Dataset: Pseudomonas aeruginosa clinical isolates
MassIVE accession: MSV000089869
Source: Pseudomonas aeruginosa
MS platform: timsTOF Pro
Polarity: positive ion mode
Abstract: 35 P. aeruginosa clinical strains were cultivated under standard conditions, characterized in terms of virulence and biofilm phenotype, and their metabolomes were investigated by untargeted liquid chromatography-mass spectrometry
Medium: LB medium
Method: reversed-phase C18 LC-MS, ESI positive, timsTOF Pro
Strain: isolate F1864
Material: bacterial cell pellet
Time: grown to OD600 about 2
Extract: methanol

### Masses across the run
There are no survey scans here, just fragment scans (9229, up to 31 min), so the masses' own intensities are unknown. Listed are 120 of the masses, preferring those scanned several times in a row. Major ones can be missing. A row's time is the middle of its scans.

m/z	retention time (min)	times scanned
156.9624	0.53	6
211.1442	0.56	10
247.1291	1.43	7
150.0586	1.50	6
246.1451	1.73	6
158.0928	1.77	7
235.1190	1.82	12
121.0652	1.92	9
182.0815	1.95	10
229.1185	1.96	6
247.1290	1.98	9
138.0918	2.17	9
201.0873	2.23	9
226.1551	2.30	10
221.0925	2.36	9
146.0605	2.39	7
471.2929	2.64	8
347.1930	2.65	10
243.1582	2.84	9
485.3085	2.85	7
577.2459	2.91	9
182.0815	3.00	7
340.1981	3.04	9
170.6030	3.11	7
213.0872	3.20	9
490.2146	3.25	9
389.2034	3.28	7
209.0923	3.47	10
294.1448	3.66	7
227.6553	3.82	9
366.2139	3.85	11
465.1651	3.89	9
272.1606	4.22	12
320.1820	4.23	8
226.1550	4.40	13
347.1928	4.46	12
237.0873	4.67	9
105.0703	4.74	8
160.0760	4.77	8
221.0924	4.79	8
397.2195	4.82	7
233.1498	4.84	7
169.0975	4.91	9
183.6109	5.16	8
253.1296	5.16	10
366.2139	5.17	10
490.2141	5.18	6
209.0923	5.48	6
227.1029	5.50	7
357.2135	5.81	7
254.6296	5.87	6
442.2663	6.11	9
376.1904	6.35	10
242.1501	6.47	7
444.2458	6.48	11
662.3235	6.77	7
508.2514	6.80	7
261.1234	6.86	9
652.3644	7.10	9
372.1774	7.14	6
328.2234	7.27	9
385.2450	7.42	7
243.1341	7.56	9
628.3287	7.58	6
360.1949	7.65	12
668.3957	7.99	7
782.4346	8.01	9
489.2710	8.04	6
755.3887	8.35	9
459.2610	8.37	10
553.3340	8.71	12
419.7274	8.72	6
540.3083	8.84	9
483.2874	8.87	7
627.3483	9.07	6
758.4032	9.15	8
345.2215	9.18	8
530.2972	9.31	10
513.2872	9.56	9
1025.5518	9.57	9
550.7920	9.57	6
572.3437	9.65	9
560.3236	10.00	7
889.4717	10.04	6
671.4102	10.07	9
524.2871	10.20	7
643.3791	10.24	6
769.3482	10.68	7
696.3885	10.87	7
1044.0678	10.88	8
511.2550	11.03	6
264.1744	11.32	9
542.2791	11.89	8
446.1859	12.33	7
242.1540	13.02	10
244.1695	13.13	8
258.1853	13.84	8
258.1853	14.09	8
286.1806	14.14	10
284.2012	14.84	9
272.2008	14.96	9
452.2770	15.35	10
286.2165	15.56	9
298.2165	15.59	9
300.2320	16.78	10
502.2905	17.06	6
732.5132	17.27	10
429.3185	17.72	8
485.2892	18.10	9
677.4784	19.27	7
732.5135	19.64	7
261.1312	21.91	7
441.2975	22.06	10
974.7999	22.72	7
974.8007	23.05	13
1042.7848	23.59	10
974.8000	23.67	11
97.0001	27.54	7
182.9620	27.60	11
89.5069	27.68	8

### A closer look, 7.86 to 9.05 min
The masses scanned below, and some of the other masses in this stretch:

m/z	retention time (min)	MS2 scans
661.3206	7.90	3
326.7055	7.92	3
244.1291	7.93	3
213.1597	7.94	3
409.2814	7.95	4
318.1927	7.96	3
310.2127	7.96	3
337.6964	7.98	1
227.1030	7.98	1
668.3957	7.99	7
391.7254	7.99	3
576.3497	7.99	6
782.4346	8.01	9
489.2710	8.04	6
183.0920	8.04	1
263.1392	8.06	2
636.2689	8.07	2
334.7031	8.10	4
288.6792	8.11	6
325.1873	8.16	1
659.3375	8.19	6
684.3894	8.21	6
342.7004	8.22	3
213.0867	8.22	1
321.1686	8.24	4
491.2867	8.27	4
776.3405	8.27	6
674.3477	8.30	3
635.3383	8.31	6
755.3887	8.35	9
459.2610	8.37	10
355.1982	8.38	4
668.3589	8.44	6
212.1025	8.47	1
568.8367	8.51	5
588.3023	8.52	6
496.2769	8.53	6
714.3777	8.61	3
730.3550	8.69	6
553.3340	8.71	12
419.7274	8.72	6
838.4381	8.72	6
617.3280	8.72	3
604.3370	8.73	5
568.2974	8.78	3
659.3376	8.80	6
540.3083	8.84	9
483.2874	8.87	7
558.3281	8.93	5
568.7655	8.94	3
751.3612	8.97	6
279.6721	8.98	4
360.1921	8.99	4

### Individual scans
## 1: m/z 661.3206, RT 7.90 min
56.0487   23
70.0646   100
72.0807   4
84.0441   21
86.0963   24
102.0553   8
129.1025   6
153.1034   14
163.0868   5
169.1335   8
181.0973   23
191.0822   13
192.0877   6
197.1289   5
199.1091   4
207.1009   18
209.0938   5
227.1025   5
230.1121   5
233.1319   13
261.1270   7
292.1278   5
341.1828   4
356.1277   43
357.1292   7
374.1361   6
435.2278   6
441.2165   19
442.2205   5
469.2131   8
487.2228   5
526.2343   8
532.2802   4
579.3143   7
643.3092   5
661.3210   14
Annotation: Tentative composition C28H49N6O10S+. (p = 0.59).
Peaks:
- 661.3210 precursor
- 579.3143 C27H43N6O8+
- 532.2802 C23H42N5O7S+
- 526.2343 C23H36N5O7S+
- 487.2228 C21H35N4O7S+
- 227.1025 C10H15N2O4+
- 199.1091 C9H15N2O3+
- 197.1289 C10H17N2O2+
- 191.0822 C10H11N2O2+
- 181.0973 C9H13N2O2+
- 169.1335 C9H17N2O+
- 163.0868 C9H11N2O+
- 153.1034 C8H13N2O+
- 129.1025 C6H13N2O+
- 102.0553 C4H8NO2+
- 86.0963 C5H12N+
- 84.0441 C4H6NO+
- 72.0807 C4H10N+
- 70.0646 C4H8N+
- 56.0487 C3H6N+

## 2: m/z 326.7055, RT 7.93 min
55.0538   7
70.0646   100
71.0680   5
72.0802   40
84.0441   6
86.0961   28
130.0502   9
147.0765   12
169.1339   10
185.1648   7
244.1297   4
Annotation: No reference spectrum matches. Formula: undetermined. By mass alone: 86.0961 C5H12N+, 84.0441 C4H6NO+, 72.0802 C4H10N+, 70.0646 C4H8N+, 55.0538 C4H7+. Commonly read as 86.0961 (leucine or isoleucine immonium), 70.0646 (proline immonium), though other structures fit.

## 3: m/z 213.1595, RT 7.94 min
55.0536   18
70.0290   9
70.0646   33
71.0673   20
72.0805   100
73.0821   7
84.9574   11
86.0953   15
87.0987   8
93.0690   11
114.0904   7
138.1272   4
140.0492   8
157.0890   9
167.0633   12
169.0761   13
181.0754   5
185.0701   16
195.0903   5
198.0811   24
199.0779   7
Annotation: C11H21N2O2+; most likely C11H20N2O2 as [M+H]+. No structure assigned. (p = 0.71).
Peaks:
- 72.0805 C4H10N+
- 70.0646 C4H8N+
- 70.0290 C3H4NO+
- 55.0536 C4H7+

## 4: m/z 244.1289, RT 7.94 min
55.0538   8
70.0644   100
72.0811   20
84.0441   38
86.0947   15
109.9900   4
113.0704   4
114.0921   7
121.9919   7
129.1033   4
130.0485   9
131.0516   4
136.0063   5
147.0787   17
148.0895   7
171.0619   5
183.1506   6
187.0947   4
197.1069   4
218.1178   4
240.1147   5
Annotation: C10H18N3O4+; most likely C10H17N3O4 as [M+H]+. No structure assigned. (p = 0.83). Class: Carboxylic acids and derivatives. This scan alone may not settle the call.
Peaks:
- 147.0787 C8H9N3+•
- 129.1033 C6H13N2O+
- 114.0921 C6H12NO+
- 113.0704 C5H9N2O+
- 84.0441 C4H6NO+
- 72.0811 C4H10N+
- 70.0644 C4H8N+
- 55.0538 C4H7+

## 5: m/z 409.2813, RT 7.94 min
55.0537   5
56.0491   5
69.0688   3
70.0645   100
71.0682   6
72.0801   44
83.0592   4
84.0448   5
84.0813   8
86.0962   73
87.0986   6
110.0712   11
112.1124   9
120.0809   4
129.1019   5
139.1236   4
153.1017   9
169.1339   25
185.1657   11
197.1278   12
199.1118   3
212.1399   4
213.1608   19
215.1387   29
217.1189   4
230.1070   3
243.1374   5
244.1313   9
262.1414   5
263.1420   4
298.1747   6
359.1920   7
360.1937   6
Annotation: Tentative composition C21H37N4O4+. Another ion of the same compound would help confirm this. (p = 0.72).
Peaks:
- 217.1189 C9H17N2O4+
- 215.1387 C10H19N2O3+
- 213.1608 C11H21N2O2+
- 197.1278 C10H17N2O2+
- 185.1657 C10H21N2O+
- 169.1339 C9H17N2O+
- 153.1017 C8H13N2O+
- 129.1019 C6H13N2O+
- 120.0809 C8H10N+
- 112.1124 C7H14N+
- 110.0712 C5H8N3+
- 86.0962 C5H12N+
- 84.0813 C5H10N+
- 84.0448 C4H6NO+
- 72.0801 C4H10N+
- 70.0645 C4H8N+
- 56.0491 C3H6N+
- 55.0537 C4H7+

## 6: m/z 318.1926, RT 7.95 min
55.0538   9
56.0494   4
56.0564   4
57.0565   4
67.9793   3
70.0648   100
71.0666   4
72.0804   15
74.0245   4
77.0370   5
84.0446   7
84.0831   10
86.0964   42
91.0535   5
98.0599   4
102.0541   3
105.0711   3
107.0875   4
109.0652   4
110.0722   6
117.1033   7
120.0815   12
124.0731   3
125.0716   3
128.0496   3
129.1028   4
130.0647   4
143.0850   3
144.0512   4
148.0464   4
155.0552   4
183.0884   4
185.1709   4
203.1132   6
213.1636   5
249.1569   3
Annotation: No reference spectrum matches. Formula candidates: C15H28NO6+, score 0.11; C16H24N5O2+, score 0.09. By mass alone: 117.1033 C5H13N2O+, 86.0964 C5H12N+, 84.0446 C4H6NO+, 72.0804 C4H10N+, 70.0648 C4H8N+, 55.0538 C4H7+. Commonly read as 86.0964 (leucine or isoleucine immonium), 70.0648 (proline immonium), though other structures fit.

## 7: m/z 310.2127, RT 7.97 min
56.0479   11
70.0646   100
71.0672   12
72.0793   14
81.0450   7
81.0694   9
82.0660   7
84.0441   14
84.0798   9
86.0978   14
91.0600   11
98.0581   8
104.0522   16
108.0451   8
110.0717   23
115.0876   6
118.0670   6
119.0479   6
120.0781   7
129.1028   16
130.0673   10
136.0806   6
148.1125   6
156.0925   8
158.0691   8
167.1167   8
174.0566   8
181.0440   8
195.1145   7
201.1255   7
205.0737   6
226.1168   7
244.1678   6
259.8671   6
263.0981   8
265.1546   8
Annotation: Tentative composition C16H28N3O3+. (p = 0.86).
Peaks:
- 265.1546 C14H21N2O3+
- 148.1125 C10H14N+
- 129.1028 C6H13N2O+
- 115.0876 C5H11N2O+
- 110.0717 C5H8N3+
- 108.0451 C6H6NO+
- 84.0441 C4H6NO+
- 82.0660 C5H8N+
- 81.0694 C6H9+
- 81.0450 C4H5N2+
- 70.0646 C4H8N+

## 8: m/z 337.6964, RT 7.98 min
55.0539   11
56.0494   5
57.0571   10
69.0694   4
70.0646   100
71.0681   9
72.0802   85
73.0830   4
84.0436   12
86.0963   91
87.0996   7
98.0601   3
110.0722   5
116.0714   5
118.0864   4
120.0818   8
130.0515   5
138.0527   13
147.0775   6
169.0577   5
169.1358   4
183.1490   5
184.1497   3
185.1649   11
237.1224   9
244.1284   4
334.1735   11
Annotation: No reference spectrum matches. Formula: undetermined. By mass alone: 120.0818 C8H10N+, 86.0963 C5H12N+, 72.0802 C4H10N+, 70.0646 C4H8N+, 56.0494 C3H6N+, 55.0539 C4H7+. Commonly read as 86.0963 (leucine or isoleucine immonium), 70.0646 (proline immonium), though other structures fit.

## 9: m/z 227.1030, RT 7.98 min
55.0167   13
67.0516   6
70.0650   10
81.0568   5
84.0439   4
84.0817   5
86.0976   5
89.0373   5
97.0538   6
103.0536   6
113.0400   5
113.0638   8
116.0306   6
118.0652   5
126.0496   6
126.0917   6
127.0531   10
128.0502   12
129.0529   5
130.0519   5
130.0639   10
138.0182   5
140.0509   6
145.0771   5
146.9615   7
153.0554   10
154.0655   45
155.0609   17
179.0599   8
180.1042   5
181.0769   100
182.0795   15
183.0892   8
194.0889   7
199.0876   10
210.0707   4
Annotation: Tentative composition C10H15N2O4+. Another ion of the same compound would help confirm this. Some main peaks are unassigned, so the spectrum may be mixed.

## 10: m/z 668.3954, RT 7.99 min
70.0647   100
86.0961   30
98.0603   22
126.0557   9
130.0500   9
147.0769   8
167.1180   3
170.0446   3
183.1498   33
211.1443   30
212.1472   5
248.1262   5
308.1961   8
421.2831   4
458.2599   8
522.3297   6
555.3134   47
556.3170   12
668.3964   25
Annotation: [M+H]+ of C31H53N7O9; a weak lead is CCC(C)C(N)C(=O)N1CCCC1C(=O)N1CCCC1C(=O)NC(CC(C)C)C(=O)NC(C(=O)NC(CCC(N)=O)C(=O)O)C(C)O or something close to it. (p = 0.52). Class: Polypeptides.
Ranked candidates for C31H53N7O9 [M+H]+:
- CCC(C)C(N)C(=O)N1CCCC1C(=O)N1CCCC1C(=O)NC(CC(C)C)C(=O)NC(C(=O)NC(CCC(N)=O)C(=O)O)C(C)O 0.20
- other 0.80
Peaks:
- 668.3964 precursor
- 555.3134 C25H43N6O8+
- 522.3297 C26H44N5O6+
- 248.1262 C10H14N7O+
- 211.1443 C11H19N2O2+
- 183.1498 C10H19N2O+
- 147.0769 C5H11N2O3+
- 130.0500 C5H8NO3+
- 126.0557 C6H8NO2+
- 98.0603 C5H8NO+
- 86.0961 C5H12N+
- 70.0647 C4H8N+

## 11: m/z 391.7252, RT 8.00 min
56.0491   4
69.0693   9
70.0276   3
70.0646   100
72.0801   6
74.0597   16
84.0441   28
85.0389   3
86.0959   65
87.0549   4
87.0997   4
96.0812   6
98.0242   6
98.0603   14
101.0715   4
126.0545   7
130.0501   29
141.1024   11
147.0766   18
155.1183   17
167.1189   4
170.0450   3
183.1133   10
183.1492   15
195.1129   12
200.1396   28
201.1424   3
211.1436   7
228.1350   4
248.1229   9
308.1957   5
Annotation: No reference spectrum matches. Formula: undetermined. By mass alone: 155.1183 C8H15N2O+, 147.0766 C5H11N2O3+, 130.0501 C5H8NO3+, 98.0603 C5H8NO+, 98.0242 C4H4NO2+, 96.0812 C6H10N+, 86.0959 C5H12N+, 84.0441 C4H6NO+, 74.0597 C3H8NO+, 70.0646 C4H8N+, 69.0693 C5H9+. Commonly read as 86.0959 (leucine or isoleucine immonium), 84.0441 (glutamate or glutamine fragment), 70.0646 (proline immonium), though other structures fit.

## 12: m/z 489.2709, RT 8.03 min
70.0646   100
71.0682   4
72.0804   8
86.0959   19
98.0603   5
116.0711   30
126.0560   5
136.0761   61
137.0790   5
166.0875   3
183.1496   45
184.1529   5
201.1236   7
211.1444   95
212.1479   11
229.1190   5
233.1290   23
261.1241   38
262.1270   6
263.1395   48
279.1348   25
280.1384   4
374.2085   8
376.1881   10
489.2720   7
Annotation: [M+H]+ of C25H36N4O6; a weak lead is CC(C)CC(N)C(=O)N1CCCC1C(=O)NC(Cc1ccc(O)cc1)C(=O)N1CCCC1C(=O)O or something close to it. (p = 0.65). Class: Polypeptides.
Peaks:
- 489.2720 precursor
- 376.1881 C19H26N3O5+
- 374.2085 C20H28N3O4+
- 279.1348 C14H19N2O4+
- 263.1395 C14H19N2O3+
- 261.1241 C14H17N2O3+
- 233.1290 C13H17N2O2+
- 229.1190 C10H17N2O4+
- 211.1444 C11H19N2O2+
- 201.1236 C9H17N2O3+
- 183.1496 C10H19N2O+
- 136.0761 C8H10NO+
- 126.0560 C6H8NO2+
- 116.0711 C5H10NO2+
- 98.0603 C5H8NO+
- 86.0959 C5H12N+
- 72.0804 C4H10N+
- 70.0646 C4H8N+

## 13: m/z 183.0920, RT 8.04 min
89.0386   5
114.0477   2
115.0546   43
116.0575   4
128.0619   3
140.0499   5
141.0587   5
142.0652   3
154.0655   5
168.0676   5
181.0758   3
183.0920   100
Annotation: [M+H]+ of C12H10N2, probably Harman, Cc1nccc2c1[nH]c1ccccc12. (p = 0.81).
Ranked candidates for C12H10N2 [M+H]+:
- Harman, Cc1nccc2c1[nH]c1ccccc12 0.81
- other 0.19
Peaks:
- 183.0920 precursor
- 168.0676 C11H8N2+•
- 154.0655 C11H8N+
- 142.0652 C10H8N+
- 140.0499 C10H6N+
- 115.0546 C9H7+
- 89.0386 C7H5+

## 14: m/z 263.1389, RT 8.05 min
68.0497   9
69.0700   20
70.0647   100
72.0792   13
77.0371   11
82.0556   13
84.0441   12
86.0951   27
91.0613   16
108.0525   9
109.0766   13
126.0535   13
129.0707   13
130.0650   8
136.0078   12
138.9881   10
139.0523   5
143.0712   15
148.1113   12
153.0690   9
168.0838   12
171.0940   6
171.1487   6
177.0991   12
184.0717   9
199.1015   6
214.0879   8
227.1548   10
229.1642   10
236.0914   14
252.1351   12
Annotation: C14H19N2O3+; most likely C14H18N2O3 as [M+H]+. No structure assigned.

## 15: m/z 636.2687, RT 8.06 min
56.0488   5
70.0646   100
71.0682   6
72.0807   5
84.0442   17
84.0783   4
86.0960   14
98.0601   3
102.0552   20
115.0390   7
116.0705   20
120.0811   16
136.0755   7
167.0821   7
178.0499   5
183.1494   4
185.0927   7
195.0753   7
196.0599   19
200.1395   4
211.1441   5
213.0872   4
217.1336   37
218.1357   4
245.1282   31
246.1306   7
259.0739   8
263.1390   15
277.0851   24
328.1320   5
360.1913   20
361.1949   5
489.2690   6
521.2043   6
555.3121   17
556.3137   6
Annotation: C29H42N5O9S+; most likely C29H41N5O9S as [M+H]+. No structure assigned. (p = 0.86).
Ranked candidates for C29H41N5O9S [M+H]+:
- CS(=O)CCC(NC(=O)C(N)CCC(=O)O)C(=O)N1CCCC1C(=O)NC(Cc1ccccc1)C(=O)N1CCCC1C(=O)O (in silico) 0.15
- other 0.85
Peaks:
- 521.2043 C27H29N4O7+
- 328.1320 C14H22N3O4S+
- 263.1390 C14H19N2O3+
- 245.1282 C14H17N2O2+
- 217.1336 C13H17N2O+
- 211.1441 C11H19N2O2+
- 200.1395 C9H18N3O2+
- 196.0599 C9H10NO4+
- 185.0927 C8H13N2O3+
- 178.0499 C9H8NO3+
- 167.0821 C8H11N2O2+
- 136.0755 C8H10NO+
- 120.0811 C8H10N+
- 116.0705 C5H10NO2+
- 115.0390 C5H7O3+
- 102.0552 C4H8NO2+
- 86.0960 C5H12N+
- 84.0442 C4H6NO+
- 72.0807 C4H10N+
- 70.0646 C4H8N+
- 56.0488 C3H6N+

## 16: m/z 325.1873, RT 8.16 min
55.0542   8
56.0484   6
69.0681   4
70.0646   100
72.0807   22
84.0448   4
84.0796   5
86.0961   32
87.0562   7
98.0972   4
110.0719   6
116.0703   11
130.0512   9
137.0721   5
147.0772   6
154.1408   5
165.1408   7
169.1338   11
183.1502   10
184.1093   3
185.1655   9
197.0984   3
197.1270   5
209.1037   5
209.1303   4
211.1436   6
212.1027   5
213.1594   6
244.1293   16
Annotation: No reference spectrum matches. Formula candidates: C15H25N4O4+, score 0.37. By mass alone: 116.0703 C5H10NO2+, 87.0562 C3H7N2O+, 86.0961 C5H12N+, 72.0807 C4H10N+, 70.0646 C4H8N+, 55.0542 C4H7+. Commonly read as 86.0961 (leucine or isoleucine immonium), 70.0646 (proline immonium), though other structures fit.

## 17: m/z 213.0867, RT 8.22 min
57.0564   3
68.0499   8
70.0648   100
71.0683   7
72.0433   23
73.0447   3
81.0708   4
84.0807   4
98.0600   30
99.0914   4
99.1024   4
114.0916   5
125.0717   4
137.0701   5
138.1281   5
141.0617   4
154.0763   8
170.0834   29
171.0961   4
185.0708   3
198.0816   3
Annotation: Tentative composition C9H13N2O4+. The call may need more than this one scan. (p = 0.70).
Ranked candidates for C9H12N2O4 [M+H]+:
- O=C(O)CC1NC(=O)C2CCCN2C1=O 0.26
- other 0.74
Peaks:
- 125.0717 C6H9N2O+
- 114.0916 C6H12NO+
- 98.0600 C5H8NO+
- 81.0708 C6H9+
- 70.0648 C4H8N+
- 68.0499 C4H6N+

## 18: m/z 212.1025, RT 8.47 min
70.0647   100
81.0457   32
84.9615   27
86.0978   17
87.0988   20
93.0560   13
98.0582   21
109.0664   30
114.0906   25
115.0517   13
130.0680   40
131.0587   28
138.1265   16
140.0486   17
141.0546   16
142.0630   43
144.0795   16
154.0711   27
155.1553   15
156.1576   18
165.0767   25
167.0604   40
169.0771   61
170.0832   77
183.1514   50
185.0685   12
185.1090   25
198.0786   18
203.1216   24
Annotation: Tentative composition C9H14N3O3+. This scan alone may not settle the call. Some main peaks are unassigned, so the spectrum may be mixed.

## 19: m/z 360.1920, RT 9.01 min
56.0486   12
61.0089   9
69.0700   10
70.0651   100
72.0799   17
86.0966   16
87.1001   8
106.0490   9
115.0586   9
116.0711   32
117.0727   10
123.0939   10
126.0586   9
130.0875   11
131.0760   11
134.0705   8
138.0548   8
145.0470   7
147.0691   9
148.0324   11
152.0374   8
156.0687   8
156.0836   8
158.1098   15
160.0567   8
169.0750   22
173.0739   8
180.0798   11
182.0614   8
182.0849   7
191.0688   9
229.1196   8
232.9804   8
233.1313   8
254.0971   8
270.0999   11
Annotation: Tentative composition C19H26N3O4+. (p = 0.63).
Ranked candidates for C19H25N3O4 [M+H]+:
- Phe-Pro-Pro, NC(Cc1ccccc1)C(=O)N1CCCC1C(=O)N1CCCC1C(=O)O 0.04
- Pro-Phe-Pro, O=C(NC(Cc1ccccc1)C(=O)N1CCCC1C(=O)O)C1CCCN1 0.04
- Pro-Pro-Phe, O=C(O)C(Cc1ccccc1)NC(=O)C1CCCN1C(=O)C1CCCN1 0.04
- other 0.88
Peaks:
- 270.0999 C15H14N2O3+•
- 229.1196 C10H17N2O4+
- 158.1098 C12H14+•
- 138.0548 C7H8NO2+
- 134.0705 C7H8N3+
- 130.0875 C6H12NO2+
- 116.0711 C5H10NO2+
- 86.0966 C5H12N+
- 72.0799 C4H10N+
- 70.0651 C4H8N+
- 69.0700 C5H9+
- 56.0486 C3H6N+

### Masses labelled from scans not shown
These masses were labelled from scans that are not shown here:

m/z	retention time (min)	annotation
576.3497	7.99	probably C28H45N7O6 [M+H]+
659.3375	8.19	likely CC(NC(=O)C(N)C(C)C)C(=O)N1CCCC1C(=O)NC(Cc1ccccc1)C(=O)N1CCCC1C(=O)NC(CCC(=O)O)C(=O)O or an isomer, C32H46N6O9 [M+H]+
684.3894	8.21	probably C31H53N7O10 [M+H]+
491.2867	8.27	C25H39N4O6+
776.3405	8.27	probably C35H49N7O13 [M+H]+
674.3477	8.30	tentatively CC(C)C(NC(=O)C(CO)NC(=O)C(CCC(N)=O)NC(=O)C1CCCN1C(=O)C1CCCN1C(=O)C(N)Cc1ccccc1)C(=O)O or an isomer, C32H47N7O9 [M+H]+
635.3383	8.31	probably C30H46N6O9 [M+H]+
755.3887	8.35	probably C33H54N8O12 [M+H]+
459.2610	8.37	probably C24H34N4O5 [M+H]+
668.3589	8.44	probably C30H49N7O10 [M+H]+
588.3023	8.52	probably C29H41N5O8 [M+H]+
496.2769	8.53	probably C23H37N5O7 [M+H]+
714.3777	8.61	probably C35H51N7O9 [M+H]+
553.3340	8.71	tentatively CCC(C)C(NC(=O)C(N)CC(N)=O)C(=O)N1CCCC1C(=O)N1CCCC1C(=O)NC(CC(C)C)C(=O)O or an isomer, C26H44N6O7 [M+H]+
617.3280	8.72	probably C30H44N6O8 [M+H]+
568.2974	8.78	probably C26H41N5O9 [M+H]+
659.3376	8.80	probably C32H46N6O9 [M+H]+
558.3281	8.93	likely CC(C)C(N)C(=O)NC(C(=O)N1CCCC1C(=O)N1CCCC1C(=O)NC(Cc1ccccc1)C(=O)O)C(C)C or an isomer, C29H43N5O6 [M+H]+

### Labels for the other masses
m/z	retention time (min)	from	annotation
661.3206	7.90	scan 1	tentatively C28H49N6O10S+
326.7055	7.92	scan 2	not assigned
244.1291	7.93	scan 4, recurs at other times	probably C10H17N3O4 [M+H]+ (perhaps background, or a peak's tail)
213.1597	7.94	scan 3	probably C11H20N2O2 [M+H]+
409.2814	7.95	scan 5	tentatively C21H37N4O4+
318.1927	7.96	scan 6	not assigned
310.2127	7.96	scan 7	tentatively C16H28N3O3+
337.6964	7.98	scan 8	not assigned
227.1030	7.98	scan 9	tentatively C10H15N2O4+ (the spectrum may be mixed)
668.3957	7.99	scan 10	tentatively CCC(C)C(N)C(=O)N1CCCC1C(=O)N1CCCC1C(=O)NC(CC(C)C)C(=O)NC(C(=O)NC(CCC(N)=O)C(=O)O)C(C)O or an isomer, C31H53N7O9 [M+H]+
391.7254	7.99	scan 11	not assigned
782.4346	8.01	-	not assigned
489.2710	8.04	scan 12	tentatively CC(C)CC(N)C(=O)N1CCCC1C(=O)NC(Cc1ccc(O)cc1)C(=O)N1CCCC1C(=O)O or an isomer, C25H36N4O6 [M+H]+
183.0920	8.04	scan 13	likely Harman, C12H10N2 [M+H]+
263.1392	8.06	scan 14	probably C14H18N2O3 [M+H]+
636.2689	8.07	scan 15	probably C29H41N5O9S [M+H]+
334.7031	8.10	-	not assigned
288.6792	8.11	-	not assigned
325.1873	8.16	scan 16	not assigned
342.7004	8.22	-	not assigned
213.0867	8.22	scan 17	tentatively C9H13N2O4+
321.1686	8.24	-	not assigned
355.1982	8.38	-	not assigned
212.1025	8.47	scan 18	tentatively C9H14N3O3+ (the spectrum may be mixed)
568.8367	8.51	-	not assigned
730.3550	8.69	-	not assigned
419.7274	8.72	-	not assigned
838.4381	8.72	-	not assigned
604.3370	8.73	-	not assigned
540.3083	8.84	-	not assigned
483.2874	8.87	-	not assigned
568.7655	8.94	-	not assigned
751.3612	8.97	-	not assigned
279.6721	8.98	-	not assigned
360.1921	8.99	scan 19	tentatively C19H26N3O4+